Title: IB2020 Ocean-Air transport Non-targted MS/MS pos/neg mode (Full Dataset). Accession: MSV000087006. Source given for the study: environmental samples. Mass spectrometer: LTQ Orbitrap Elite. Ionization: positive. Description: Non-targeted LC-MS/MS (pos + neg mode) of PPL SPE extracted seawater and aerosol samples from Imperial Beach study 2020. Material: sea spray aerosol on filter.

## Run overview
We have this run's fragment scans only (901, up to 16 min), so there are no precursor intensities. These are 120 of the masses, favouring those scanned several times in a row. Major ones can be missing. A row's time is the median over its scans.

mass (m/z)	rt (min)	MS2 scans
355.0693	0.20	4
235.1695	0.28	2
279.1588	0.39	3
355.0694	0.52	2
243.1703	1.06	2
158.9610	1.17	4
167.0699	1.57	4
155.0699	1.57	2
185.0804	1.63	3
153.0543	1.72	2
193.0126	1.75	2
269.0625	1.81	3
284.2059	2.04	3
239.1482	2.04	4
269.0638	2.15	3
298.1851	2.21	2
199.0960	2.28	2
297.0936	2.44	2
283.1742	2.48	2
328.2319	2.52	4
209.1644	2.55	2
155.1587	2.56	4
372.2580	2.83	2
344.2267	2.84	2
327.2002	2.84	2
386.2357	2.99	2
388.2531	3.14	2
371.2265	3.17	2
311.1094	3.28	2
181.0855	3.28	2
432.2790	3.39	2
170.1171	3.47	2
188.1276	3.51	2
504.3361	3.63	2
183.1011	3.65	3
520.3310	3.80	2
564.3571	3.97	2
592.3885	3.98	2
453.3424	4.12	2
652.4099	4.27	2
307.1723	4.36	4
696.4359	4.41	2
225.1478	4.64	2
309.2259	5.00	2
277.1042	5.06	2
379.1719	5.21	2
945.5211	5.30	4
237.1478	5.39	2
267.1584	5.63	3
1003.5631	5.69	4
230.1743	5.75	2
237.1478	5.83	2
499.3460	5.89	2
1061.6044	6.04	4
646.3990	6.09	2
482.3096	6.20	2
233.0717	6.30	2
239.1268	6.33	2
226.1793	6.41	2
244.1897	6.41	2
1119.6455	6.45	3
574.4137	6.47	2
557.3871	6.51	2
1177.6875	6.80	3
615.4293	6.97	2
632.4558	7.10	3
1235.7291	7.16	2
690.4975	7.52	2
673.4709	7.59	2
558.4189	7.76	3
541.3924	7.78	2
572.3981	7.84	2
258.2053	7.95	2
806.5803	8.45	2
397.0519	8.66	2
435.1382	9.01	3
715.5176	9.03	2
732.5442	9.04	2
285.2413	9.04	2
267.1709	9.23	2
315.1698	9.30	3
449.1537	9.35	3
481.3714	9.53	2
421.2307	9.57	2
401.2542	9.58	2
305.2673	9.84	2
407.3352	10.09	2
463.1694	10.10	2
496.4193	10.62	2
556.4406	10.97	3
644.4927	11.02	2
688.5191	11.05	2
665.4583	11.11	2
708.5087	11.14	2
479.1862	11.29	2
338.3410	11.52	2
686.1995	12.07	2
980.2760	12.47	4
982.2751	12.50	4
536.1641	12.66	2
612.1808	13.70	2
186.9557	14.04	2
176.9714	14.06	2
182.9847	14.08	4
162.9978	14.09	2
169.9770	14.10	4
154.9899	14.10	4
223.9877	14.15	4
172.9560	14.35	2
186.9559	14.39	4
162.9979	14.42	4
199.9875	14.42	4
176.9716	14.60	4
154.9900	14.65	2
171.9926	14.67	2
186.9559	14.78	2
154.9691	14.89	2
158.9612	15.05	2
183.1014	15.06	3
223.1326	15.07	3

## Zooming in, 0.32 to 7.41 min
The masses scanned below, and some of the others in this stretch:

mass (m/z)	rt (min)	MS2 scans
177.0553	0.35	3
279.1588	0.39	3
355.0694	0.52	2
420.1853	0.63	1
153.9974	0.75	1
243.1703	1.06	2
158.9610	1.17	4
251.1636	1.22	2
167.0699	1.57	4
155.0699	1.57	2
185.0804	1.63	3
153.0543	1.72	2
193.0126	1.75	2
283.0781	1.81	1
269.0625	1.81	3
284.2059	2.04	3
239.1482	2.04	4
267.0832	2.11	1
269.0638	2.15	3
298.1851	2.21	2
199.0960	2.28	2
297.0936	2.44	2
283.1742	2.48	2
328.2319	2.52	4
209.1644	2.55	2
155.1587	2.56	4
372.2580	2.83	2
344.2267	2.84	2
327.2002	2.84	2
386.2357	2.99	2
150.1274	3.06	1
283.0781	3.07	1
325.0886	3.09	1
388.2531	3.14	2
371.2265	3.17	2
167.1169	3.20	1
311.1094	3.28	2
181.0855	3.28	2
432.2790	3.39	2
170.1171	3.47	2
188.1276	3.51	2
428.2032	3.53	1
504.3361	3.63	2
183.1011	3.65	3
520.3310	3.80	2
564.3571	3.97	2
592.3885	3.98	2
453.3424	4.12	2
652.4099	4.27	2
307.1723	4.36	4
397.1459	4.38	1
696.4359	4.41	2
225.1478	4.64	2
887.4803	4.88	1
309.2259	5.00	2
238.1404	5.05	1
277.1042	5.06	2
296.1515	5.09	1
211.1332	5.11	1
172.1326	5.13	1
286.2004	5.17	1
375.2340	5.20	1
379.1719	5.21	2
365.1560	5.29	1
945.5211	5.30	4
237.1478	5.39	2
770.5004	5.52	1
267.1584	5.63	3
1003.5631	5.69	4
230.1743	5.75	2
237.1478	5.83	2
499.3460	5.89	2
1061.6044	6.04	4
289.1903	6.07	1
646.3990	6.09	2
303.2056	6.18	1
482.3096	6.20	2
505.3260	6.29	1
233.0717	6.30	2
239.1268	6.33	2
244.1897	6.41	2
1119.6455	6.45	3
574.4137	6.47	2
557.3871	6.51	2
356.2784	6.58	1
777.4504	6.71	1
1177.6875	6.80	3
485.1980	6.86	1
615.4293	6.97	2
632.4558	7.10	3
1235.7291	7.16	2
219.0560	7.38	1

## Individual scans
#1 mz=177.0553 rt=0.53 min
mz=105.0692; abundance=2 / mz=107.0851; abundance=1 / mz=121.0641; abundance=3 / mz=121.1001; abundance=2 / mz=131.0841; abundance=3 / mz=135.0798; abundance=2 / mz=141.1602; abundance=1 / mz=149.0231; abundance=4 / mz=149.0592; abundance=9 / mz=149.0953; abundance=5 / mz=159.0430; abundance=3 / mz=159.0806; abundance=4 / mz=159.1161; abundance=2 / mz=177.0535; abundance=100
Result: Precursor loses CO to 149.0592, C2H4 to 149.0231. Fragments with one fitting formula: 121.0641 C8H9O+, 105.0692 C8H9+. Formula: undetermined. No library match.

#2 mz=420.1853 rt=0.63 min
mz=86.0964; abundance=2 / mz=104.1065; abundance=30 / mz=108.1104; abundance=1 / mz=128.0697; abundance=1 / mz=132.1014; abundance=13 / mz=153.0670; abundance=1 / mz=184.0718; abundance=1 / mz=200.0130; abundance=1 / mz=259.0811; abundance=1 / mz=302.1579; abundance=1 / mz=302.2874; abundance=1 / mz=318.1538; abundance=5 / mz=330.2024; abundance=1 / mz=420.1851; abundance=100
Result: Fragments with one fitting formula: 132.1014 C6H14NO2+, 104.1065 C5H14NO+, 86.0964 C5H12N+. Possible markers: 104.1065 (choline). Candidate ion formulas, none certain: C18H30NO10+ 0.60. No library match.

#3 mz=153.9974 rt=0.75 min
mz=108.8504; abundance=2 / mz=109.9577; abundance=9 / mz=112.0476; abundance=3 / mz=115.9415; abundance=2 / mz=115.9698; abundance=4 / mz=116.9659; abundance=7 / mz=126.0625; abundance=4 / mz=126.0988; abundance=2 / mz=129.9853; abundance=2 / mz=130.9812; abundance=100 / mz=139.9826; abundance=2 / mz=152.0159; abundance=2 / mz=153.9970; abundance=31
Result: Likely inorganic or metal-containing ion. (p = 0.80)

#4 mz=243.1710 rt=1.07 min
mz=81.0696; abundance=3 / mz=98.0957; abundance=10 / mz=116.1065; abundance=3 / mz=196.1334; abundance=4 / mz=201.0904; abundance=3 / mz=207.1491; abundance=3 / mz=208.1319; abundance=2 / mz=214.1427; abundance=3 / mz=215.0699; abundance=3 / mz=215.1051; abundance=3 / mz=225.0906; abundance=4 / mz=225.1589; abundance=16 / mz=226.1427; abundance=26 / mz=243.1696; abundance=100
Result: Fragments with one fitting formula: 116.1065 C6H14NO+, 98.0957 C6H12N+, 81.0696 C6H9+. Formula: undetermined. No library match.

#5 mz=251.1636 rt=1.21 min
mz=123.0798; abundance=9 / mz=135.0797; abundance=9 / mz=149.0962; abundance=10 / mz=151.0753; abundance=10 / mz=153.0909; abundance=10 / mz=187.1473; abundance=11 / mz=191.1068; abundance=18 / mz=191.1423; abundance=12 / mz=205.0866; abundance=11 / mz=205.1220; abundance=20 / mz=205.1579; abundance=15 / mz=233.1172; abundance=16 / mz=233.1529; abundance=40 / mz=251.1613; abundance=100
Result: Precursor loses H2O to 233.1529, CH2O2 to 205.1579, C2H6O to 205.1220, C2H4O2 to 191.1423. Fragments with one fitting formula: 135.0797 C9H11O+, 123.0798 C8H11O+. Formula: undetermined. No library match.

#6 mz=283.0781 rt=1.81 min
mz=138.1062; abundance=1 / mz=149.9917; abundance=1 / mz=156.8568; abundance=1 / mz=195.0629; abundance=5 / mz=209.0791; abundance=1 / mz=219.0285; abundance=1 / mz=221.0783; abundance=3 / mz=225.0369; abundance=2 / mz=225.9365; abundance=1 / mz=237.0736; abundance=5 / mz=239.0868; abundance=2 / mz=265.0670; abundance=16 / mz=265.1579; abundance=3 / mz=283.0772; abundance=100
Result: Composition C11H16NaO7+; not identified further. This scan alone may not settle the call. (p = 0.91).
Peak formulas, by exact mass:
- 209.0791: C11H13O4+
- 221.0783: C10H14NaO4+ (CH2O3 lost)
- 265.0670: C11H14NaO6+ (H2O lost)
- 283.0772: C11H16NaO7+ precursor

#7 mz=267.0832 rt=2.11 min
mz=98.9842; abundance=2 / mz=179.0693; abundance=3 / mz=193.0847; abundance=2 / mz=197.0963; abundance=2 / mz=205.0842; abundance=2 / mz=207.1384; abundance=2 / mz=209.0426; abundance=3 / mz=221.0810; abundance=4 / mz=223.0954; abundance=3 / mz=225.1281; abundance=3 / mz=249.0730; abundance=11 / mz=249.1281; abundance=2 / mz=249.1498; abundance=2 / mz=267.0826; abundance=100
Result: Tentative composition C11H16NaO6+.

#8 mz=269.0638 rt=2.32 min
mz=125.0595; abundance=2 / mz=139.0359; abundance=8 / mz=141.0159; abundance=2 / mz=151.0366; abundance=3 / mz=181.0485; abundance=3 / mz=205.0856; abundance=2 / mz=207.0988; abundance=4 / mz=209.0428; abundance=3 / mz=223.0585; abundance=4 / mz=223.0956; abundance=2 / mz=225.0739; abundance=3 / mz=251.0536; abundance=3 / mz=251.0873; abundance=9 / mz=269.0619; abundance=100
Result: Precursor loses H2O to 251.0536, CO2 to 225.0739, CH2O2 to 223.0585, C2H4O2 to 209.0428. Fragments with one fitting formula: 125.0595 C7H9O2+. Formula: undetermined. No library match.

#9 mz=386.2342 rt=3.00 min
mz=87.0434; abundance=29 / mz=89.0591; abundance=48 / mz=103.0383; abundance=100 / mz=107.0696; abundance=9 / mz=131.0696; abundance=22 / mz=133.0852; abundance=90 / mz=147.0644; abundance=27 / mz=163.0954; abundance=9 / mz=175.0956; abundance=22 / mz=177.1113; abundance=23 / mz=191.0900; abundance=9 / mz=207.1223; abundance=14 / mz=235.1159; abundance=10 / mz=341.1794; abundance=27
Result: Candidate ion formulas, none certain: C20H36NO4S+ 0.71. If right, neutral C20H35NO4S, [M+H]+. If C20H36NO4S+: fragment formulas: 175.0956 C8H15O4+, 163.0954 C7H15O4+, 147.0644 C6H11O4+, 131.0696 C6H11O3+, 107.0696 C4H11O3+, 103.0383 C4H7O3+, 87.0434 C4H7O2+. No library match.

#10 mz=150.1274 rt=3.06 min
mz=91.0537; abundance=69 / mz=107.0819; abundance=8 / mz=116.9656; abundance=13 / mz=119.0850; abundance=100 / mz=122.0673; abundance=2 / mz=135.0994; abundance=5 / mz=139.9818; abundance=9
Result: Precursor loses CH5N to 119.0850, C3H9N to 91.0537. Fragments with one fitting formula: 119.0850 C9H11+, 91.0537 C7H7+. Possible markers: 91.0537 (benzyl or tropylium). Candidate ion formulas, none certain: C10H16N+ 0.48. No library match.

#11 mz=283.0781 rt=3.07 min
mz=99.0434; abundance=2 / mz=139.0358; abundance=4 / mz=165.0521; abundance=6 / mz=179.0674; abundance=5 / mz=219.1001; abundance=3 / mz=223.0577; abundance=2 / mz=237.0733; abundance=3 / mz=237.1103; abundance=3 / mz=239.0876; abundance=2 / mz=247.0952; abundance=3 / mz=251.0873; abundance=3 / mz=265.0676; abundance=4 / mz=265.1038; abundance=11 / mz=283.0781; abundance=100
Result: Likely formula C11H16O7 ([M+Na]+, ion C11H16NaO7+). (p = 0.86).
Peak formulas, by exact mass:
- 99.0434: C5H7O2+ (C6H9NaO5 lost)
- 139.0358: C5H8NaO3+ (C6H8O4 lost)
- 165.0521: C7H10NaO3+ (C4H6O4 lost)
- 179.0674: C8H12NaO3+ (C3H4O4 lost)
- 239.0876: C10H16NaO5+ (CO2 lost)
- 265.0676: C11H14NaO6+ (H2O lost)
- 283.0781: C11H16NaO7+ precursor

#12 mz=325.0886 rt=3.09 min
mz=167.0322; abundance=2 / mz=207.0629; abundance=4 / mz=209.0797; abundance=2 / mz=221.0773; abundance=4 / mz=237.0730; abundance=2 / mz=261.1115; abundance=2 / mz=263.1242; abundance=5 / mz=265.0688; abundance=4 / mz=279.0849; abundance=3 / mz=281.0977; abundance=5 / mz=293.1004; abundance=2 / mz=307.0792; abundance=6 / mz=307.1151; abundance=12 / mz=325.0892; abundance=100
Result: Precursor loses CO2 to 281.0977. Formula: undetermined. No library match.

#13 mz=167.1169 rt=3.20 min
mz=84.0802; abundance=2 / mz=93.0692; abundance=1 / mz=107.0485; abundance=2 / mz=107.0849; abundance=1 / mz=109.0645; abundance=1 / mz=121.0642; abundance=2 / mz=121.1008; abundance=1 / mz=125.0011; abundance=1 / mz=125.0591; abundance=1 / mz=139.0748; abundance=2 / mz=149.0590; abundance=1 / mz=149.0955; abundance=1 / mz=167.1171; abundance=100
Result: Likely formula C9H14N2O ([M+H]+, ion C9H15N2O+).

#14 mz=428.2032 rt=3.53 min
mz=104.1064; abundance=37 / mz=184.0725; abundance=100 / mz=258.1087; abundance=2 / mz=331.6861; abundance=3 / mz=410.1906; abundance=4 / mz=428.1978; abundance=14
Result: Likely the lipid LPC 9:1;O2 (C17H34NO9P, [M+H]+). (p = 0.74).
Peak formulas, by exact mass:
- 104.1064: C5H14NO+
- 184.0725: C5H15NO4P+
- 428.1978: C17H35NO9P+ precursor

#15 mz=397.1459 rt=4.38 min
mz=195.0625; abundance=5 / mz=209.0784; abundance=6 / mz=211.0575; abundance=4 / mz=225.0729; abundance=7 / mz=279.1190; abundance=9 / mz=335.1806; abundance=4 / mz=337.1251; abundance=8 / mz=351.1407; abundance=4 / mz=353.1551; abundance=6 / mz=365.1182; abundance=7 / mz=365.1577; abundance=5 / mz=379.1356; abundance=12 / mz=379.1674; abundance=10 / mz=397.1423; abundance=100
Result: Precursor loses H2O to 379.1356, CO2 to 353.1551, CH2O2 to 351.1407, C2H4O2 to 337.1251. Formula: undetermined. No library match.

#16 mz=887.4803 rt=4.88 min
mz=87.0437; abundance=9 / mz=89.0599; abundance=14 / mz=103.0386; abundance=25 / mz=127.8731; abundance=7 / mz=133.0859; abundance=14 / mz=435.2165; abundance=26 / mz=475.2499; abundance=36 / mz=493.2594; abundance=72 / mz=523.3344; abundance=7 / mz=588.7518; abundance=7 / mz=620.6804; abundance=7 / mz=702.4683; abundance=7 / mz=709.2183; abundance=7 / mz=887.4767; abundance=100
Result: Fragments with one fitting formula: 103.0386 C4H7O3+, 87.0437 C4H7O2+. Formula: undetermined. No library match.

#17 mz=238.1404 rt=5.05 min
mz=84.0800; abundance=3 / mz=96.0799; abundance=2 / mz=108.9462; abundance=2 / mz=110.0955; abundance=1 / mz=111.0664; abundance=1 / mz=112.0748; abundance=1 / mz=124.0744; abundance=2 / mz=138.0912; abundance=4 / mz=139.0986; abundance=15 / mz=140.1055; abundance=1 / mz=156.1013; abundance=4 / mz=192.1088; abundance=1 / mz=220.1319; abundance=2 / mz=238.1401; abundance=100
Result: Likely formula C11H21NO3 ([M+Na]+, ion C11H21NNaO3+). This ion alone may not settle the call. (p = 0.76).
Peak formulas, by exact mass:
- 84.0800: C5H10N+ (C6H11NaO3 lost)
- 96.0799: C6H10N+ (C5H11NaO3 lost)
- 110.0955: C7H12N+ (C4H9NaO3 lost)
- 112.0748: C6H10NO+ (C5H11NaO2 lost)
- 124.0744: C7H10NO+
- 138.0912: C8H12NO+
- 140.1055: C8H14NO+ (C3H7NaO2 lost)
- 156.1013: C8H14NO2+ (C3H7NaO lost)
- 238.1401: C11H21NNaO3+ precursor

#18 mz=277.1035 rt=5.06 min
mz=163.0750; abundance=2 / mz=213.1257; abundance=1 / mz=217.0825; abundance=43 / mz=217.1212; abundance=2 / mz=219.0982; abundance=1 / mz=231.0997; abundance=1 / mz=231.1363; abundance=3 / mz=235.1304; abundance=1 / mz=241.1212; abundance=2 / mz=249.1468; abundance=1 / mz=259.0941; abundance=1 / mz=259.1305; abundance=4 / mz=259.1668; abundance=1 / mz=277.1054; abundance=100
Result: Precursor loses C2H4O2 to 217.0825. Formula: undetermined. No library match.

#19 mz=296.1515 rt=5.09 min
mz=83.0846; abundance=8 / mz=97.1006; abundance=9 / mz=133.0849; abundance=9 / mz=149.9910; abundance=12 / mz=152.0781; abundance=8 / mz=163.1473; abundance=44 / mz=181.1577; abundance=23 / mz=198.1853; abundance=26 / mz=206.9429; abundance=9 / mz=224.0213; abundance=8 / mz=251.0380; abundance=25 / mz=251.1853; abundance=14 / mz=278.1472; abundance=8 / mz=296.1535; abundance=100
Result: Fragments with one fitting formula: 163.1473 C12H19+, 133.0849 C6H13O3+, 97.1006 C7H13+, 83.0846 C6H11+. Possible markers: 133.0849 (polyethylene glycol unit). Formula: undetermined. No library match.

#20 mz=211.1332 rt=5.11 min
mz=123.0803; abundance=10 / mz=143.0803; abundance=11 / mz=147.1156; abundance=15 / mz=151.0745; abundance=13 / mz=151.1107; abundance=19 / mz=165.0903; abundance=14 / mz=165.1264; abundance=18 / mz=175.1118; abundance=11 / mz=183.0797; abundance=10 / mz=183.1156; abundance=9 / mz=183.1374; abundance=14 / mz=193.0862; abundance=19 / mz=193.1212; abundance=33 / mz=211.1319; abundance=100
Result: Precursor loses CO to 183.1374, 2 H2O to 175.1118, C2H6O to 165.0903. Fragments with one fitting formula: 165.1264 C11H17O+, 165.0903 C10H13O2+, 151.1107 C10H15O+, 147.1156 C11H15+, 123.0803 C8H11O+. Formula: undetermined. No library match.

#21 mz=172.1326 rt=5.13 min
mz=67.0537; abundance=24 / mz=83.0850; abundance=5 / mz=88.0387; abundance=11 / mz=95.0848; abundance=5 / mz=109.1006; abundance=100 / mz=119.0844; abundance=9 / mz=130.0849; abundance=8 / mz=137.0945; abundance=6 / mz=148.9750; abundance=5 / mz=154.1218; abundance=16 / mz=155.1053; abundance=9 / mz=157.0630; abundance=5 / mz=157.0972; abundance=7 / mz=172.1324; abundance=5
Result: Likely formula C9H14O2 ([M+NH4]+, ion C9H18NO2+). (p = 0.78).
Peak formulas, by exact mass:
- 67.0537: C5H7+ (C4H11NO2 lost)
- 83.0850: C6H11+ (C3H7NO2 lost)
- 95.0848: C7H11+ (C2H7NO2 lost)
- 109.1006: C8H13+ (CH5NO2 lost)
- 119.0844: C9H11+ (2 H2O + NH3 lost)
- 137.0945: C9H13O+ (H2O + NH3 lost)
- 154.1218: C9H16NO+ (H2O lost)
- 155.1053: C9H15O2+ (NH3 lost)
- 172.1324: C9H18NO2+ precursor

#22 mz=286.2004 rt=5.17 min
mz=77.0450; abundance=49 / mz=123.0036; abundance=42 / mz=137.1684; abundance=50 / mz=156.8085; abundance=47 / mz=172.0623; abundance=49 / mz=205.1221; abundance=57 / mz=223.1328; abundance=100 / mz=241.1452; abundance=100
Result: Tentative composition C15H28NO4+.

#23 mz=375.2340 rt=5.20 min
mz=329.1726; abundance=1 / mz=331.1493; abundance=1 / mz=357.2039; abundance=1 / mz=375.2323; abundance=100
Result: Composition C17H36NaO7+; not identified further. This ion alone may not settle the call.

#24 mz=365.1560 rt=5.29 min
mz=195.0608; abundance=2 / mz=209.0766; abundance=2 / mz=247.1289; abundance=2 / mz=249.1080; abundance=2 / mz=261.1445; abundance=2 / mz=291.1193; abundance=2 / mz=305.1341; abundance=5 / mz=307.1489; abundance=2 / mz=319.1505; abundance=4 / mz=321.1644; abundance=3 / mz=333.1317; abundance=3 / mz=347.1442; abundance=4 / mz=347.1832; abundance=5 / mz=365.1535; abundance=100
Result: Likely formula C17H26O7 ([M+Na]+, ion C17H26NaO7+). (p = 0.77).
Peak formulas, by exact mass:
- 209.0766: C9H14NaO4+ (C8H12O3 lost)
- 247.1289: C13H20NaO3+ (C4H6O4 lost)
- 249.1080: C12H18NaO4+ (C5H8O3 lost)
- 261.1445: C14H22NaO3+ (C3H4O4 lost)
- 291.1193: C14H20NaO5+ (C3H6O2 lost)
- 305.1341: C15H22NaO5+ (C2H4O2 lost)
- 319.1505: C16H24NaO5+ (CH2O2 lost)
- 347.1442: C17H24NaO6+ (H2O lost)
- 365.1535: C17H26NaO7+ precursor

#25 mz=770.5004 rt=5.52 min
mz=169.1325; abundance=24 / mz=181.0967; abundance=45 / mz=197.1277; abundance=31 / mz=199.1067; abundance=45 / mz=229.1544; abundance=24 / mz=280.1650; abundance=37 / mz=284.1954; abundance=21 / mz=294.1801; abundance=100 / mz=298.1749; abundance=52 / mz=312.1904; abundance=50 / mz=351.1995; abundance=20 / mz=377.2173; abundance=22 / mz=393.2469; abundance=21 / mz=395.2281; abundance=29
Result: Fragments with one fitting formula: 169.1325 C9H17N2O+. Formula: undetermined. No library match.

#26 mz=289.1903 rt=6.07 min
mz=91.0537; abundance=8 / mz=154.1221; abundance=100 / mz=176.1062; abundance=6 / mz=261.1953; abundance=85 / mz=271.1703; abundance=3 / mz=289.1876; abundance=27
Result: Likely formula C17H24N2O2 ([M+H]+, ion C17H25N2O2+). (p = 0.85).
Peak formulas, by exact mass:
- 91.0537: C7H7+ (C10H18N2O2 lost)
- 154.1221: C9H16NO+ (C8H9NO lost)
- 176.1062: C11H14NO+ (C6H11NO lost)
- 261.1953: C16H25N2O+ (CO lost)
- 289.1876: C17H25N2O2+ precursor

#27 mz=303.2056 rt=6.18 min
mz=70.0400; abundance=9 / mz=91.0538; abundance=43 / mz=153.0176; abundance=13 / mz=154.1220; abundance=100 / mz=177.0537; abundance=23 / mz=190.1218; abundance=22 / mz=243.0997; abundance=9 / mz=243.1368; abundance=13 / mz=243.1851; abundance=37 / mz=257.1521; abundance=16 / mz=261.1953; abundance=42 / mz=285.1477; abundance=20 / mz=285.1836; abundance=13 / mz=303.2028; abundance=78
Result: Likely formula C18H26N2O2 ([M+H]+, ion C18H27N2O2+). (p = 0.76).
Peak formulas, by exact mass:
- 91.0538: C7H7+
- 154.1220: C9H16NO+ (C9H11NO lost)
- 190.1218: C12H16NO+ (C6H11NO lost)
- 243.1368: C16H19O2+ (C2H8N2 lost)
- 243.1851: C16H23N2+ (C2H4O2 lost)
- 257.1521: C17H21O2+ (CH6N2 lost)
- 261.1953: C16H25N2O+ (C2H2O lost)
- 303.2028: C18H27N2O2+ precursor
Structure candidates for C18H26N2O2 [M+H]+, most likely first:
- CCC1CN(C(C)=O)CCC1CC(=O)NCc1ccccc1, p=22%
- something else, p=78%

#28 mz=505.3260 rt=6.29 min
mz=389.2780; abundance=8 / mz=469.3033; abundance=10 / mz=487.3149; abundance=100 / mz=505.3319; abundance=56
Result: Precursor loses H2O to 487.3149. Candidate ion formulas, none certain: C28H45N2O6+ 0.76. If C28H45N2O6+: fragment formulas: 487.3149 C28H43N2O5+, 469.3033 C28H41N2O4+, 389.2780 C23H37N2O3+. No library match.

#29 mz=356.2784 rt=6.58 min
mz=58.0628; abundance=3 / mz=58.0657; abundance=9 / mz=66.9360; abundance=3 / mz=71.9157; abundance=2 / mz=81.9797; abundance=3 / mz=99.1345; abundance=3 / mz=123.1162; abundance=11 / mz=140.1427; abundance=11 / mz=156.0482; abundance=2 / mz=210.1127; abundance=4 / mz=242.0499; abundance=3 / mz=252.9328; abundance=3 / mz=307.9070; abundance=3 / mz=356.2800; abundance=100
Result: Fragments with one fitting formula: 140.1427 C9H18N+, 123.1162 C9H15+. Formula: undetermined. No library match.

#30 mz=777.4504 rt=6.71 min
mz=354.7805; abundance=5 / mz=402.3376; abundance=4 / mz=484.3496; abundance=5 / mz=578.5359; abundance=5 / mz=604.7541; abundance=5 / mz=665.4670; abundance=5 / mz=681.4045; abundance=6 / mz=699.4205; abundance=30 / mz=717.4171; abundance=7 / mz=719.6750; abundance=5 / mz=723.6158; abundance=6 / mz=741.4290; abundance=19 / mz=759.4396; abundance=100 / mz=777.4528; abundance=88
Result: Precursor loses H2O to 759.4396, 2 H2O to 741.4290. Formula: undetermined. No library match.

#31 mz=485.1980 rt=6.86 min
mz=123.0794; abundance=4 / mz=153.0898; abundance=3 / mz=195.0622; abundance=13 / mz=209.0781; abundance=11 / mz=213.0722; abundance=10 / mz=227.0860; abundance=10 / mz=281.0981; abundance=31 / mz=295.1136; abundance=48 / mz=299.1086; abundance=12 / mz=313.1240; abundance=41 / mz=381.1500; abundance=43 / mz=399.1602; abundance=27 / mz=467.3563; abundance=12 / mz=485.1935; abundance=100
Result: Fragments with one fitting formula: 123.0794 C8H11O+. Candidate ion formulas, none certain: C21H34NaO11+ 0.29. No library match.

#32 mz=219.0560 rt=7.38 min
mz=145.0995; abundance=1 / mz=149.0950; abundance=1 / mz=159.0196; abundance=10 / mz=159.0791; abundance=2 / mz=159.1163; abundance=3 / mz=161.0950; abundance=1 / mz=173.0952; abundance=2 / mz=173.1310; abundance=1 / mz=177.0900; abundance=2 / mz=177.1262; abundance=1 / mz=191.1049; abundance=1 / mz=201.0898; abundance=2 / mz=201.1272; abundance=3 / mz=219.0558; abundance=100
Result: Tentative composition C12H12O2P+.

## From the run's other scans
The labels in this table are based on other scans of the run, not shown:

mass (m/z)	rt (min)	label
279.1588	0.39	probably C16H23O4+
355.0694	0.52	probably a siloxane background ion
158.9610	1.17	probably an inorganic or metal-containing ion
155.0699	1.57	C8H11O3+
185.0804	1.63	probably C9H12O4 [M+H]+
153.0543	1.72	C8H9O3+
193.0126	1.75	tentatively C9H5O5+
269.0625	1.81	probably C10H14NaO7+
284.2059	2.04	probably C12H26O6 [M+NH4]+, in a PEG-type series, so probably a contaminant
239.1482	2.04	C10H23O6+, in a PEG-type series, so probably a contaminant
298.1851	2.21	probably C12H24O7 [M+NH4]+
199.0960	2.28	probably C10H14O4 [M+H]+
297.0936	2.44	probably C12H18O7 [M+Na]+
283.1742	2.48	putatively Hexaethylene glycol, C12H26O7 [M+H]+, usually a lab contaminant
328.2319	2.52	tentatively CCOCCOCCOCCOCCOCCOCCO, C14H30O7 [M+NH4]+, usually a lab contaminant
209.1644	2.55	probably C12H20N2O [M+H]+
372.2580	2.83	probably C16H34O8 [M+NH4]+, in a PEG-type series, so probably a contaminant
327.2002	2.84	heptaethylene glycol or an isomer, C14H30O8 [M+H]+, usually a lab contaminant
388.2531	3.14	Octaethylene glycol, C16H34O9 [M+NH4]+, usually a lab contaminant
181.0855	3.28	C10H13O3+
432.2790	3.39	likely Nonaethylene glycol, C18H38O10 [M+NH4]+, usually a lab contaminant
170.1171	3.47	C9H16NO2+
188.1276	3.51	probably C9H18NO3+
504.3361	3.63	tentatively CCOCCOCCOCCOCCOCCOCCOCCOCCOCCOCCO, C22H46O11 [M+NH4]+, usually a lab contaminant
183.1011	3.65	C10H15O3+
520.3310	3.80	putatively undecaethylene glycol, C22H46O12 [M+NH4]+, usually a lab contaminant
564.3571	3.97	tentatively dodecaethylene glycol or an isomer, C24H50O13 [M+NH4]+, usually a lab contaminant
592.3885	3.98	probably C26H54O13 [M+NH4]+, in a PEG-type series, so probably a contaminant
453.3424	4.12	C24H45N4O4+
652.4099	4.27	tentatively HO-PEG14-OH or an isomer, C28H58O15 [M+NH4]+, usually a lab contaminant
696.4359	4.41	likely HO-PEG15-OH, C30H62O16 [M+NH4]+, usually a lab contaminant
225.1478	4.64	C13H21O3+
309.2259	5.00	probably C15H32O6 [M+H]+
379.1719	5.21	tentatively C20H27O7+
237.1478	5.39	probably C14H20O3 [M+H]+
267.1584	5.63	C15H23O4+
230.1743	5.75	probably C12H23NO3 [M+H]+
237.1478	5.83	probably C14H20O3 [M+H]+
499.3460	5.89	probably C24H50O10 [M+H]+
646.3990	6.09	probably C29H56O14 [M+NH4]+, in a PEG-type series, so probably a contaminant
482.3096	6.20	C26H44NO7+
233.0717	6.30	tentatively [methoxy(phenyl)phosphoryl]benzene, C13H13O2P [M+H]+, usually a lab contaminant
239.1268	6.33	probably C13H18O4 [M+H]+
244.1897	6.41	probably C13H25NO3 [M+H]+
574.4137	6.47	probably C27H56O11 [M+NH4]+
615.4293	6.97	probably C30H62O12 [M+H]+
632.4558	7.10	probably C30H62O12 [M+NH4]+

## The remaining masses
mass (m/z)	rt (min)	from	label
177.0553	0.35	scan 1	not assigned
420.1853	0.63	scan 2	not assigned
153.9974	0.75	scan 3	probably an inorganic or metal-containing ion
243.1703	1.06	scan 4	not assigned
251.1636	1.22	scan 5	not assigned
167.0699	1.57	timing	probably [M+H-H2O]+ of the molecule that gives 185.0804 (C9H12O4)
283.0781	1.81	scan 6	probably C11H16NaO7+
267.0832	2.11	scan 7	tentatively C11H16NaO6+
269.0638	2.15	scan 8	not assigned
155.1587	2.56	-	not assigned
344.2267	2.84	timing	probably [M+NH4]+ of the molecule that gives 327.2002 (heptaethylene glycol or an isomer), usually a lab contaminant
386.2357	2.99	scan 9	not assigned
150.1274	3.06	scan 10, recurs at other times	not assigned (perhaps background, or a peak's tail)
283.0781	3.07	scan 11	probably C11H16O7 [M+Na]+
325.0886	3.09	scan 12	not assigned
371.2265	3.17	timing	probably [M+H]+ of the molecule that gives 388.2531 (Octaethylene glycol), usually a lab contaminant
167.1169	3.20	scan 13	probably C9H14N2O [M+H]+
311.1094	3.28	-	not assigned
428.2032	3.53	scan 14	likely LPC 9:1;O2, C17H34NO9P [M+H]+
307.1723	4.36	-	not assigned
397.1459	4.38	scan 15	not assigned
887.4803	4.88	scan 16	not assigned
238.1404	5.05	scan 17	probably C11H21NO3 [M+Na]+
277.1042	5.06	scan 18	not assigned
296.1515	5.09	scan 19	not assigned
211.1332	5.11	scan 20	not assigned
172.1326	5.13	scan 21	probably C9H14O2 [M+NH4]+
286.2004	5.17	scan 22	tentatively C15H28NO4+
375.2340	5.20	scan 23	probably C17H36NaO7+
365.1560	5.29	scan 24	probably C17H26O7 [M+Na]+
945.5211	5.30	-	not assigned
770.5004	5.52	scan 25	not assigned
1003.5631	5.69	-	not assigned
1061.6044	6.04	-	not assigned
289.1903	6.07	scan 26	probably C17H24N2O2 [M+H]+
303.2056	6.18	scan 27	probably C18H26N2O2 [M+H]+
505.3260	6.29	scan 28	not assigned
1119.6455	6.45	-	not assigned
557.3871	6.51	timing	probably [M+H]+ of the molecule that gives 574.4137 (C27H56O11)
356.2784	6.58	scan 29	not assigned
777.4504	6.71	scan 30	not assigned
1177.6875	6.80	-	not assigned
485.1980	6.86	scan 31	not assigned
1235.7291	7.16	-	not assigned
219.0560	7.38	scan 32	tentatively C12H12O2P+

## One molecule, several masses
- At 1.63 min, 2 masses probably come from one molecule, C9H12O4: 185.0804 [M+H]+ and 167.0699 [M+H-H2O]+.
- At 2.84 min, 2 masses probably come from one molecule, heptaethylene glycol or an isomer (C14H30O8), usually a lab contaminant: 327.2002 [M+H]+ and 344.2267 [M+NH4]+.
- At 3.14 min, 2 masses probably come from one molecule, Octaethylene glycol (C16H34O9), usually a lab contaminant: 388.2531 [M+NH4]+ and 371.2265 [M+H]+.
- At 6.47 min, 2 masses probably come from one molecule, C27H56O11: 574.4137 [M+NH4]+ and 557.3871 [M+H]+.